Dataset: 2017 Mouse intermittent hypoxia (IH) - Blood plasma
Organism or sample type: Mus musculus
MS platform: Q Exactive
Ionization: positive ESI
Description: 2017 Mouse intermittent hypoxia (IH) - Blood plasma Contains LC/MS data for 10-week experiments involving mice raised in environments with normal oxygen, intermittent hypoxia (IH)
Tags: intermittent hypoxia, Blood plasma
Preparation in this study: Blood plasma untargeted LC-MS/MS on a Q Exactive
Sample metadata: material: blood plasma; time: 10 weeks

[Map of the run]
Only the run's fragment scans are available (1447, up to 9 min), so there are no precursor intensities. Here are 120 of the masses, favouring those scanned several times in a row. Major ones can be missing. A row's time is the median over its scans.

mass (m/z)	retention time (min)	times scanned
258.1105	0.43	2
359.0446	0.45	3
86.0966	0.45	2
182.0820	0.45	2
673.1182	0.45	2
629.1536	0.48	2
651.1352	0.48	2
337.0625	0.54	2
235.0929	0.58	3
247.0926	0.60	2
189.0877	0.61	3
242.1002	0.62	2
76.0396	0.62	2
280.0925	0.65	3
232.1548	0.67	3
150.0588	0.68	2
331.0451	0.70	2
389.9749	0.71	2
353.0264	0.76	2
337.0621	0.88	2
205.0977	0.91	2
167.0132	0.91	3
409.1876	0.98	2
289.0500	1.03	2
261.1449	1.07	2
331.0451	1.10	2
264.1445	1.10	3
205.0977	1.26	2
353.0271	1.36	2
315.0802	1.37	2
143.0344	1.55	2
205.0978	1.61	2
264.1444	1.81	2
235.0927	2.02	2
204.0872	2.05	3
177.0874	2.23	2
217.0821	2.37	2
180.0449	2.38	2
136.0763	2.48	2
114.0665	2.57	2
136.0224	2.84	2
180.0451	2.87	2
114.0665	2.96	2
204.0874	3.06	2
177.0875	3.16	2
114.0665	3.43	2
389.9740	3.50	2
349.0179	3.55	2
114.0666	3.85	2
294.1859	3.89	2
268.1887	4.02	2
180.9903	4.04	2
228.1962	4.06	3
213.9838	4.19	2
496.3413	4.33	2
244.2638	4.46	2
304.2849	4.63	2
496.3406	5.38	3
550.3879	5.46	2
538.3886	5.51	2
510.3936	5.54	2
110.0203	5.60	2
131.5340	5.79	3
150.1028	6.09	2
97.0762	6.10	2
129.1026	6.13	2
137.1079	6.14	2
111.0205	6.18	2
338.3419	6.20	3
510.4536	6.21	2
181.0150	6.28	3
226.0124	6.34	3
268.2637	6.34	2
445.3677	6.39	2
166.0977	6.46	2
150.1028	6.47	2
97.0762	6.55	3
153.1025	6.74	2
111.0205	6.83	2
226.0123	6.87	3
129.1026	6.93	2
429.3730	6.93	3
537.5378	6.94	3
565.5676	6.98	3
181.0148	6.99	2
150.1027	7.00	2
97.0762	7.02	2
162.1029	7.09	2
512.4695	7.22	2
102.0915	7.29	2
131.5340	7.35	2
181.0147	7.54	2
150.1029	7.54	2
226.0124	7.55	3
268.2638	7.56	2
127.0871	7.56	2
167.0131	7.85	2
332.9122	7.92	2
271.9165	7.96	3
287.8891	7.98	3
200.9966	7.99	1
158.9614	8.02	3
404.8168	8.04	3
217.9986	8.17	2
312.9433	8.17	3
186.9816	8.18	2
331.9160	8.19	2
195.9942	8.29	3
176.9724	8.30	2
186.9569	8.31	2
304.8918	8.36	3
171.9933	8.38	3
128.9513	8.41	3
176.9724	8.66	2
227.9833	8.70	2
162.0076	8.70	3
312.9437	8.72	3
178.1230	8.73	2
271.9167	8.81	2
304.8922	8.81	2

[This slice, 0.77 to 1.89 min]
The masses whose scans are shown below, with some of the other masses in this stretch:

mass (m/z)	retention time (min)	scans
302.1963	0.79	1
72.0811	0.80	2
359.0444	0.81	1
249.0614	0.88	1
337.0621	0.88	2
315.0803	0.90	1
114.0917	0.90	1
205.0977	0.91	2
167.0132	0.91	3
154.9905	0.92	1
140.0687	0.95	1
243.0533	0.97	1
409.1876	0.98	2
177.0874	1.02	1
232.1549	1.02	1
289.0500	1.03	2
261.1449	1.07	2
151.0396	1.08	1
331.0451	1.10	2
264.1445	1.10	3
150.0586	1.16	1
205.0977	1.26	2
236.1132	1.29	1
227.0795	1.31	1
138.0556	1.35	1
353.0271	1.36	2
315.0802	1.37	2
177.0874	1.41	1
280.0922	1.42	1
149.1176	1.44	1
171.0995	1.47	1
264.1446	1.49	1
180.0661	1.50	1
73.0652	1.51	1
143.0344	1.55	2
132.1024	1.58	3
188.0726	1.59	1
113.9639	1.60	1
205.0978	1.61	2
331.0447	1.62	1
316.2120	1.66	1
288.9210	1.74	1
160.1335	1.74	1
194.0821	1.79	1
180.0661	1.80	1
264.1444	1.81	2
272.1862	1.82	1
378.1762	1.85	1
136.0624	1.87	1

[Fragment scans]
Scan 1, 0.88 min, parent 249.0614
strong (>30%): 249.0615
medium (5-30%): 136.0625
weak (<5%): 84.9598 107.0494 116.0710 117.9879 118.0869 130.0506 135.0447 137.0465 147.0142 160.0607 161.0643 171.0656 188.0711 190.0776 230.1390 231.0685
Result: Not annotated.

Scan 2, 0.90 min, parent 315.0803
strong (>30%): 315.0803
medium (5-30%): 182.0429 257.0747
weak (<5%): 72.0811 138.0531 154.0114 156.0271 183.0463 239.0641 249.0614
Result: Level 2: EDTA | C10H16N2O8 | [M+Na]+ | O=C(O)CN(CCN(CC(=O)O)CC(=O)O)CC(=O)O.
Assigned peaks:
72.0811 = C4H10N+
138.0531 = C5H9NNaO2+
154.0114 = C4H5NNaO4+
156.0271 = C4H7NNaO4+
182.0429 = C6H9NNaO4+
239.0641 = C8H12N2NaO5+ (loss of C2H4O3)
257.0747 = C8H14N2NaO6+ (loss of C2H2O2)
315.0803 = C10H16N2NaO8+ (precursor)

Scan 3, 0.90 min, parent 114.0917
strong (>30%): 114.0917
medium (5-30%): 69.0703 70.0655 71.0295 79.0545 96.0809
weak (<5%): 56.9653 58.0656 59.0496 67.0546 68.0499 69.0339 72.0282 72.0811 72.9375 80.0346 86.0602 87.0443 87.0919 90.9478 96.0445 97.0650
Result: Ion C6H12NO+, likely [M+H]+ of C6H11NO; structure open.
Assigned peaks:
58.0656 = C3H8N+ (loss of C3H4O)
59.0496 = C3H7O+ (loss of C3H5N)
67.0546 = C5H7+ (loss of CH5NO)
68.0499 = C4H6N+ (loss of C2H6O)
69.0339 = C4H5O+ (loss of C2H7N)
69.0703 = C5H9+ (loss of CH3NO)
70.0655 = C4H8N+ (loss of C2H4O)
72.0811 = C4H10N+ (loss of C2H2O)
79.0545 = C6H7+ (loss of H2O + NH3)
86.0602 = C4H8NO+ (loss of C2H4)
96.0809 = C6H10N+ (loss of H2O)
97.0650 = C6H9O+ (loss of NH3)
114.0917 = C6H12NO+ (precursor)

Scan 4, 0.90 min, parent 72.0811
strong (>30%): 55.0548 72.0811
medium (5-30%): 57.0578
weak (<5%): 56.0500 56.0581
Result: Tentative composition C4H10N+.
Assigned peaks:
55.0548 = C4H7+ (loss of NH3)
72.0811 = C4H10N+ (precursor)

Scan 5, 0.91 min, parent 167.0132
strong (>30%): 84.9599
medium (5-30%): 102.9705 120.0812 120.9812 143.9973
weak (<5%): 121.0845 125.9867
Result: Probably not a sample metabolite as such: calcium adduct ion, CaC5H7N2O2+.

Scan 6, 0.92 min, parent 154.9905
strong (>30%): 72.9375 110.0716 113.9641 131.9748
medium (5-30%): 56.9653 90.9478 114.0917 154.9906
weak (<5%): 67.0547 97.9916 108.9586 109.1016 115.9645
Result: Reads as inorganic or metal-containing ion. This scan alone may not settle the call.

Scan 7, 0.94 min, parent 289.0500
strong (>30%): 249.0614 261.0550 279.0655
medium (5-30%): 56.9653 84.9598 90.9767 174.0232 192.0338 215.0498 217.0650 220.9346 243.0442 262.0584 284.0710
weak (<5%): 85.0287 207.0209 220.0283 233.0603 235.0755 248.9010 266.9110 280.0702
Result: Tentative composition C18H9O4+. Some main peaks are unassigned, so the spectrum may be mixed.

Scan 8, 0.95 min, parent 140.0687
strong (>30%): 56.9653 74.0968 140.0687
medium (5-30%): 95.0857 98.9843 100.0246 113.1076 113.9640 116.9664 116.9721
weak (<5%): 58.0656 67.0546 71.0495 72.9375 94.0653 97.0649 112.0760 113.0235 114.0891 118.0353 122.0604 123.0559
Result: Tentative composition C5H11NNaO2+. Another ion of the same compound would help confirm this. Some main peaks are unassigned, so the spectrum may be mixed.

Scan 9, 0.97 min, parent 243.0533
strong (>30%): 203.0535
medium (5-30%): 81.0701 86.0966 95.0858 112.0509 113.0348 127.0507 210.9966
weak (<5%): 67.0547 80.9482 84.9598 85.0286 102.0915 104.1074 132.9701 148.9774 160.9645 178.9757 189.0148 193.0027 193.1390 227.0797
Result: The ion is C11H12KN2O2+. Another ion of the same compound would help confirm this. Some main peaks are unassigned, so the spectrum may be mixed.

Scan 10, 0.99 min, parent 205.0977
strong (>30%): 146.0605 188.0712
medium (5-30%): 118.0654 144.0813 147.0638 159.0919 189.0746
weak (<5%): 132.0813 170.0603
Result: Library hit: Tryptophan; C11H12N2O2; [M+H]+; [nH]1cc(CC(N)C(=O)O)c2ccccc12. Ambiguous: O=C(O)CNCc1c[nH]c2ccccc12 fits too. (Indoles and derivatives).
Assigned peaks:
118.0654 = C8H8N+ (loss of C3H5NO2)
132.0813 = C9H10N+ (loss of C2H3NO2)
144.0813 = C10H10N+ (loss of CH3NO2)
146.0605 = C9H8NO+ (loss of C2H5NO)
159.0919 = C10H11N2+ (loss of CH2O2)
170.0603 = C11H8NO+ (loss of H2O + NH3)
188.0712 = C11H10NO2+ (loss of NH3)

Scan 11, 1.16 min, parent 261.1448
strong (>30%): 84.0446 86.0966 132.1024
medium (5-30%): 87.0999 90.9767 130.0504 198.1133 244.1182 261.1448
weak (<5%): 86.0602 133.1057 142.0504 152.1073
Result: [M+H]+, C11H20N2O5, CC(C)CC(N=C(O)CCC(N)C(=O)O)C(=O)O, gamma-Glutamylleucine [level 2] Regioisomers cannot be ruled out by MS2. Compound class: Carboxylic acids and derivatives.
Assigned peaks:
84.0446 = C4H6NO+
86.0602 = C4H8NO+
86.0966 = C5H12N+
130.0504 = C5H8NO3+
132.1024 = C6H14NO2+
142.0504 = C6H8NO3+
152.1073 = C9H14NO+
198.1133 = C10H16NO3+ (loss of CH5NO2)
244.1182 = C11H18NO5+ (loss of NH3)
261.1448 = C11H21N2O5+ (precursor)

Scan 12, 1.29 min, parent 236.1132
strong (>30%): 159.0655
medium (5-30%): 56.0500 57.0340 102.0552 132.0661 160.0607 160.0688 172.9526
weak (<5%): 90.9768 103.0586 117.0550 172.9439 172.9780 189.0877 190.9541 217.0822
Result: The ion is C9H18NO6+.
Assigned peaks:
57.0340 = C3H5O+
117.0550 = C5H9O3+
159.0655 = C7H11O4+ (loss of C2H7NO2)
160.0607 = C6H10NO4+ (loss of C3H8O2)

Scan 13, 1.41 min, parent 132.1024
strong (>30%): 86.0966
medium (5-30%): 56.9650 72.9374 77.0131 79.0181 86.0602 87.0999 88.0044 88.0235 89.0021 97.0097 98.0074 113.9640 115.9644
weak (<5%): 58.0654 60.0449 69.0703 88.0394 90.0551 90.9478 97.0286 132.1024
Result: Ion C6H14NO2+, likely [M+H]+ of C6H13NO2; structure open.
Ranked candidates for C6H13NO2 [M+H]+:
Leucine, CC(C)CC(N)C(=O)O: 13%
Isoleucine, CCC(C)C(N)C(=O)O: 6%
Norleucine, CCCCC(N)C(=O)O: 4%
not listed: 77%
Assigned peaks:
69.0703 = C5H9+ (loss of CH5NO2)
86.0602 = C4H8NO+ (loss of C2H6O)
86.0966 = C5H12N+ (loss of CH2O2)
88.0394 = C3H6NO2+ (loss of C3H8)
132.1024 = C6H14NO2+ (precursor)

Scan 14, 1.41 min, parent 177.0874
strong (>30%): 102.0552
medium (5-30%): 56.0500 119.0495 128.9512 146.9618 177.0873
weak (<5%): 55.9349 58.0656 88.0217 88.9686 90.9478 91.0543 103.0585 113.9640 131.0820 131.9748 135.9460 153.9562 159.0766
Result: Ion C6H13N2O4+, likely [M+H]+ of C6H12N2O4; structure open. Likely class: Carboxylic acids and derivatives.
Ranked candidates for C6H12N2O4 [M+H]+:
Ethylenediaminediacetic acid, O=C(O)CNCCNCC(=O)O: 45%
2-amino-3-(carboxymethylamino)butanoic acid, CC(NCC(=O)O)C(N)C(=O)O: 25%
2-amino-4-(2-aminoacetyl)oxybutanoic acid, NCC(=O)OCCC(N)C(=O)O: 6%
not listed: 24%
Assigned peaks:
56.0500 = C3H6N+
102.0552 = C4H8NO2+ (loss of C2H5NO2)
131.0820 = C5H11N2O2+ (loss of CH2O2)
177.0873 = C6H13N2O4+ (precursor)

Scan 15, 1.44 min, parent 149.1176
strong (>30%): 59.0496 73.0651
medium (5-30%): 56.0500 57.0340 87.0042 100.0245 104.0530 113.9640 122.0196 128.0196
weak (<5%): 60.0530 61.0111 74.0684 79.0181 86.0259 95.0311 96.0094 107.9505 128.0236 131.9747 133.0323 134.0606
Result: Ion C7H17O3+, likely [M+H]+ of C7H16O3; structure open. Likely class: Organooxygen compounds.
Ranked candidates for C7H16O3 [M+H]+:
1-(1-methoxypropan-2-yloxy)propan-2-ol, COCC(C)OCC(C)O: 13%
2-(2-methoxypropoxy)propan-1-ol, COC(C)COC(C)CO: 5%
not listed: 82%
Assigned peaks:
57.0340 = C3H5O+
59.0496 = C3H7O+ (loss of C4H10O2)
73.0651 = C4H9O+ (loss of C3H8O2)

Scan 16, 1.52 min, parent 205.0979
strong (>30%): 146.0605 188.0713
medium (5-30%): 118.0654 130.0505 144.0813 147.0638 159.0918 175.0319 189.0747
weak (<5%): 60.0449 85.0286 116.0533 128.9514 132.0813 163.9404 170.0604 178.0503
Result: [M+H]+, C11H12N2O2, NC(Cc1c[nH]c2ccccc12)C(=O)O, Tryptophan [level 2] The isomer O=C(O)CNCc1c[nH]c2ccccc12 fits about as well. Class: Indoles and derivatives.
Assigned peaks:
118.0654 = C8H8N+ (loss of C3H5NO2)
132.0813 = C9H10N+ (loss of C2H3NO2)
144.0813 = C10H10N+ (loss of CH3NO2)
146.0605 = C9H8NO+ (loss of C2H5NO)
159.0918 = C10H11N2+ (loss of CH2O2)
170.0604 = C11H8NO+ (loss of H2O + NH3)
188.0713 = C11H10NO2+ (loss of NH3)

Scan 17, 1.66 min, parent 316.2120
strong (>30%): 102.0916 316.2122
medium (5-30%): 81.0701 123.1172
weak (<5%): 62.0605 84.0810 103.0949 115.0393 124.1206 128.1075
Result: Ion C16H30NO5+, likely [M+H]+ of C16H29NO5; structure open. Likely class: Fatty Acyls.
Ranked candidates for C16H29NO5 [M+H]+:
COC(=O)CCC(=O)OCCN1C(C)(C)CC(O)CC1(C)C: 11%
CC1(C)CC(OC(=O)CCCC(=O)O)CC(C)(C)N1CCO (in silico): 3%
COC(=O)CCC(=O)OC1CC(C)(C)N(CCO)C(C)(C)C1 (in silico): 3%
not listed: 83%
Assigned peaks:
62.0605 = C2H8NO+
81.0701 = C6H9+
102.0916 = C5H12NO+
115.0393 = C5H7O3+
123.1172 = C9H15+
316.2122 = C16H30NO5+ (precursor)

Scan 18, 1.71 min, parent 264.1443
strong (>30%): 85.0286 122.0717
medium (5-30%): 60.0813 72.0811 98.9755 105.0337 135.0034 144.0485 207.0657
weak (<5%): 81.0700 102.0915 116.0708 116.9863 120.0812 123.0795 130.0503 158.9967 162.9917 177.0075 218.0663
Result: CAR 4:0;O2, C11H21NO6, [M+H]+; acylcarnitine by its class-specific fragments.
Assigned peaks:
60.0813 = C3H10N+
72.0811 = C4H10N+
85.0286 = C4H5O2+
105.0337 = C7H5O+
116.0708 = C5H10NO2+
120.0812 = C8H10N+

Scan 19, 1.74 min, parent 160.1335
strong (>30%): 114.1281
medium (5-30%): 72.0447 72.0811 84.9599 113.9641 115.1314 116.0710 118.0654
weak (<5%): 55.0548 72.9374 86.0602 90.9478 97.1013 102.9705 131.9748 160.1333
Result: The ion is C8H18NO2+.
Assigned peaks:
72.0447 = C3H6NO+ (loss of C5H12O)
72.0811 = C4H10N+ (loss of C4H8O2)
114.1281 = C7H16N+ (loss of CH2O2)
116.0710 = C5H10NO2+ (loss of C3H8)
160.1333 = C8H18NO2+ (precursor)

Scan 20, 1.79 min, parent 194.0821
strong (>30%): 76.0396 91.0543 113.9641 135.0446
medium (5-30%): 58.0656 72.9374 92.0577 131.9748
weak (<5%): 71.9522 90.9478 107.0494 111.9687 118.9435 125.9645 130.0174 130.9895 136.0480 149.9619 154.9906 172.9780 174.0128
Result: [M+H]+ of C10H11NO3: Phenylacetylglycine, O=C(O)CNC(=O)Cc1ccccc1.
Ranked candidates for C10H11NO3 [M+H]+:
Phenylacetylglycine, O=C(O)CNC(=O)Cc1ccccc1: 95%
not listed: 5%
Assigned peaks:
58.0656 = C3H8N+
76.0396 = C2H6NO2+
91.0543 = C7H7+ benzyl/tropylium
135.0446 = C8H7O2+ (loss of C2H5NO)

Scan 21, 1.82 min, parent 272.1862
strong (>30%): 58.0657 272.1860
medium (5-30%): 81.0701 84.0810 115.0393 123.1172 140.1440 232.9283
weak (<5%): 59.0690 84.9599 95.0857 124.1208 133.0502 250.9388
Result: Ion C14H26NO4+, likely [M+H]+ of C14H25NO4; structure open. Likely class: Fatty Acyls.
Ranked candidates for C14H25NO4 [M+H]+:
COC(=O)CCC(=O)OC1CC(C)(C)NC(C)(C)C1: 25%
CC1(C)CC(OC(=O)CCCC(=O)O)CC(C)(C)N1: 23%
CC(CC(=O)OC1CC(C)(C)NC(C)(C)C1)C(=O)O: 4%
not listed: 48%
Assigned peaks:
58.0657 = C3H8N+
81.0701 = C6H9+
84.0810 = C5H10N+
115.0393 = C5H7O3+
123.1172 = C9H15+
140.1440 = C9H18N+
272.1860 = C14H26NO4+ (precursor)

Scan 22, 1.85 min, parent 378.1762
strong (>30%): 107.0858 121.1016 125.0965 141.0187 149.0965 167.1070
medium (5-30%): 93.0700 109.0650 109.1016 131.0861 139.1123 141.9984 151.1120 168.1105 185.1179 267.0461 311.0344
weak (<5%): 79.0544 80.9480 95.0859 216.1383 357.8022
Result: Ion C16H28NO9+, likely [M+NH4]+ of C16H24O9; structure open.
Assigned peaks:
79.0544 = C6H7+
93.0700 = C7H9+
95.0859 = C7H11+
107.0858 = C8H11+
109.0650 = C7H9O+
109.1016 = C8H13+
121.1016 = C9H13+
125.0965 = C8H13O+
131.0861 = C10H11+
139.1123 = C9H15O+
141.0187 = C6H5O4+
149.0965 = C10H13O+
151.1120 = C10H15O+
167.1070 = C10H15O2+
185.1179 = C10H17O3+
216.1383 = C14H18NO+

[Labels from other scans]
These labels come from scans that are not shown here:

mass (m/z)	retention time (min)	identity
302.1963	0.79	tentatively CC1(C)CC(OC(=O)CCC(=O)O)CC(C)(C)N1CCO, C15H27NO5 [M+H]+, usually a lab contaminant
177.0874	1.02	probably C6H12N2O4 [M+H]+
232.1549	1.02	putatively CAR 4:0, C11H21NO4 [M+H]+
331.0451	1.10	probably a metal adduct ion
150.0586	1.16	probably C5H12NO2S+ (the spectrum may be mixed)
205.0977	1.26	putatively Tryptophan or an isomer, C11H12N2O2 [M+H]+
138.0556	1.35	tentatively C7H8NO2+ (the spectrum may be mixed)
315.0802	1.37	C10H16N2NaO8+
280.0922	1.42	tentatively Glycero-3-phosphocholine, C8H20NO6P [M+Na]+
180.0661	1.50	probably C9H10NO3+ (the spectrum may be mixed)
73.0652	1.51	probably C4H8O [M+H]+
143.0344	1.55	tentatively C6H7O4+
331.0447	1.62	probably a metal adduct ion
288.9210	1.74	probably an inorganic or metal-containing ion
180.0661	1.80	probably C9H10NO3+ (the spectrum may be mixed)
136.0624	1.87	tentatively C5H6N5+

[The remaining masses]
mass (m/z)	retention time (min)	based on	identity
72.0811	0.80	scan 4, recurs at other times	tentatively C4H10N+ (perhaps background, or a peak's tail)
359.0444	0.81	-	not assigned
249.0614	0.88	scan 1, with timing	probably [M+2Na-H]+ of the molecule that gives 205.0977 (putatively Tryptophan or an isomer)
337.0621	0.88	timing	probably [M+2Na-H]+ of the molecule that gives 315.0803 (putatively EDTA), usually a lab contaminant
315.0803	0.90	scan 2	putatively EDTA, C10H16N2O8 [M+Na]+, usually a lab contaminant
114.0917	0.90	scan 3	probably C6H11NO [M+H]+
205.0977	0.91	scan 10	putatively Tryptophan or an isomer, C11H12N2O2 [M+H]+
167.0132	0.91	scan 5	probably a calcium adduct ion
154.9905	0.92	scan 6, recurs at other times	probably an inorganic or metal-containing ion (perhaps background, or a peak's tail)
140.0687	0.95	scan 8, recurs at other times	tentatively C5H11NNaO2+ (the spectrum may be mixed) (perhaps background, or a peak's tail)
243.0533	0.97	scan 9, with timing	probably [M+K]+ of the molecule that gives 205.0977 (putatively Tryptophan or an isomer)
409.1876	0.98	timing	probably [2M+H]+ of the molecule that gives 205.0977 (putatively Tryptophan or an isomer)
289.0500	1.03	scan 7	tentatively C18H9O4+ (the spectrum may be mixed)
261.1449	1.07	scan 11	putatively gamma-Glutamylleucine or an isomer, C11H20N2O5 [M+H]+
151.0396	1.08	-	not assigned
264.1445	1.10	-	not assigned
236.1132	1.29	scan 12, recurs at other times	C9H18NO6+ (perhaps background, or a peak's tail)
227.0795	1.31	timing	probably [M+Na]+ of the molecule that gives 205.0977 (putatively Tryptophan or an isomer)
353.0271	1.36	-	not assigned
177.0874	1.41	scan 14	probably C6H12N2O4 [M+H]+
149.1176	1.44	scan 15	probably C7H16O3 [M+H]+
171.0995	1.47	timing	probably [M+Na]+ of the molecule that gives 149.1176 (C7H16O3)
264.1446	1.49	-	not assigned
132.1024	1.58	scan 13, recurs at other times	probably C6H13NO2 [M+H]+ (perhaps background, or a peak's tail)
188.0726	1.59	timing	probably [M+H-NH3]+ of the molecule that gives 205.0978 (putatively Tryptophan or an isomer)
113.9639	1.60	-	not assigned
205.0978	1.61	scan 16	putatively Tryptophan or an isomer, C11H12N2O2 [M+H]+
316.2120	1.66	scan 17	probably C16H29NO5 [M+H]+
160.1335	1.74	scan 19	C8H18NO2+
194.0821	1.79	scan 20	Phenylacetylglycine, C10H11NO3 [M+H]+
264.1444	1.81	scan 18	CAR 4:0;O2, C11H21NO6 [M+H]+
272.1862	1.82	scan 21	probably C14H25NO4 [M+H]+
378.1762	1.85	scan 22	probably C16H24O9 [M+NH4]+

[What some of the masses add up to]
- At 0.90 min, 2 masses probably come from one molecule, putatively EDTA (C10H16N2O8), usually a lab contaminant: 315.0803 [M+Na]+ and 337.0621 [M+2Na-H]+.
- At 0.91 min, 4 masses probably come from one molecule, putatively Tryptophan or an isomer (C11H12N2O2): 205.0977 [M+H]+, 243.0533 [M+K]+, 249.0614 [M+2Na-H]+ and 409.1876 [2M+H]+.
- At 1.26 min, 2 masses probably come from one molecule, putatively Tryptophan or an isomer (C11H12N2O2): 205.0977 [M+H]+ and 227.0795 [M+Na]+.
- At 1.44 min, 2 masses probably come from one molecule, C7H16O3: 149.1176 [M+H]+ and 171.0995 [M+Na]+.
- At 1.61 min, 2 masses probably come from one molecule, putatively Tryptophan or an isomer (C11H12N2O2): 205.0978 [M+H]+ and 188.0726 [M+H-NH3]+.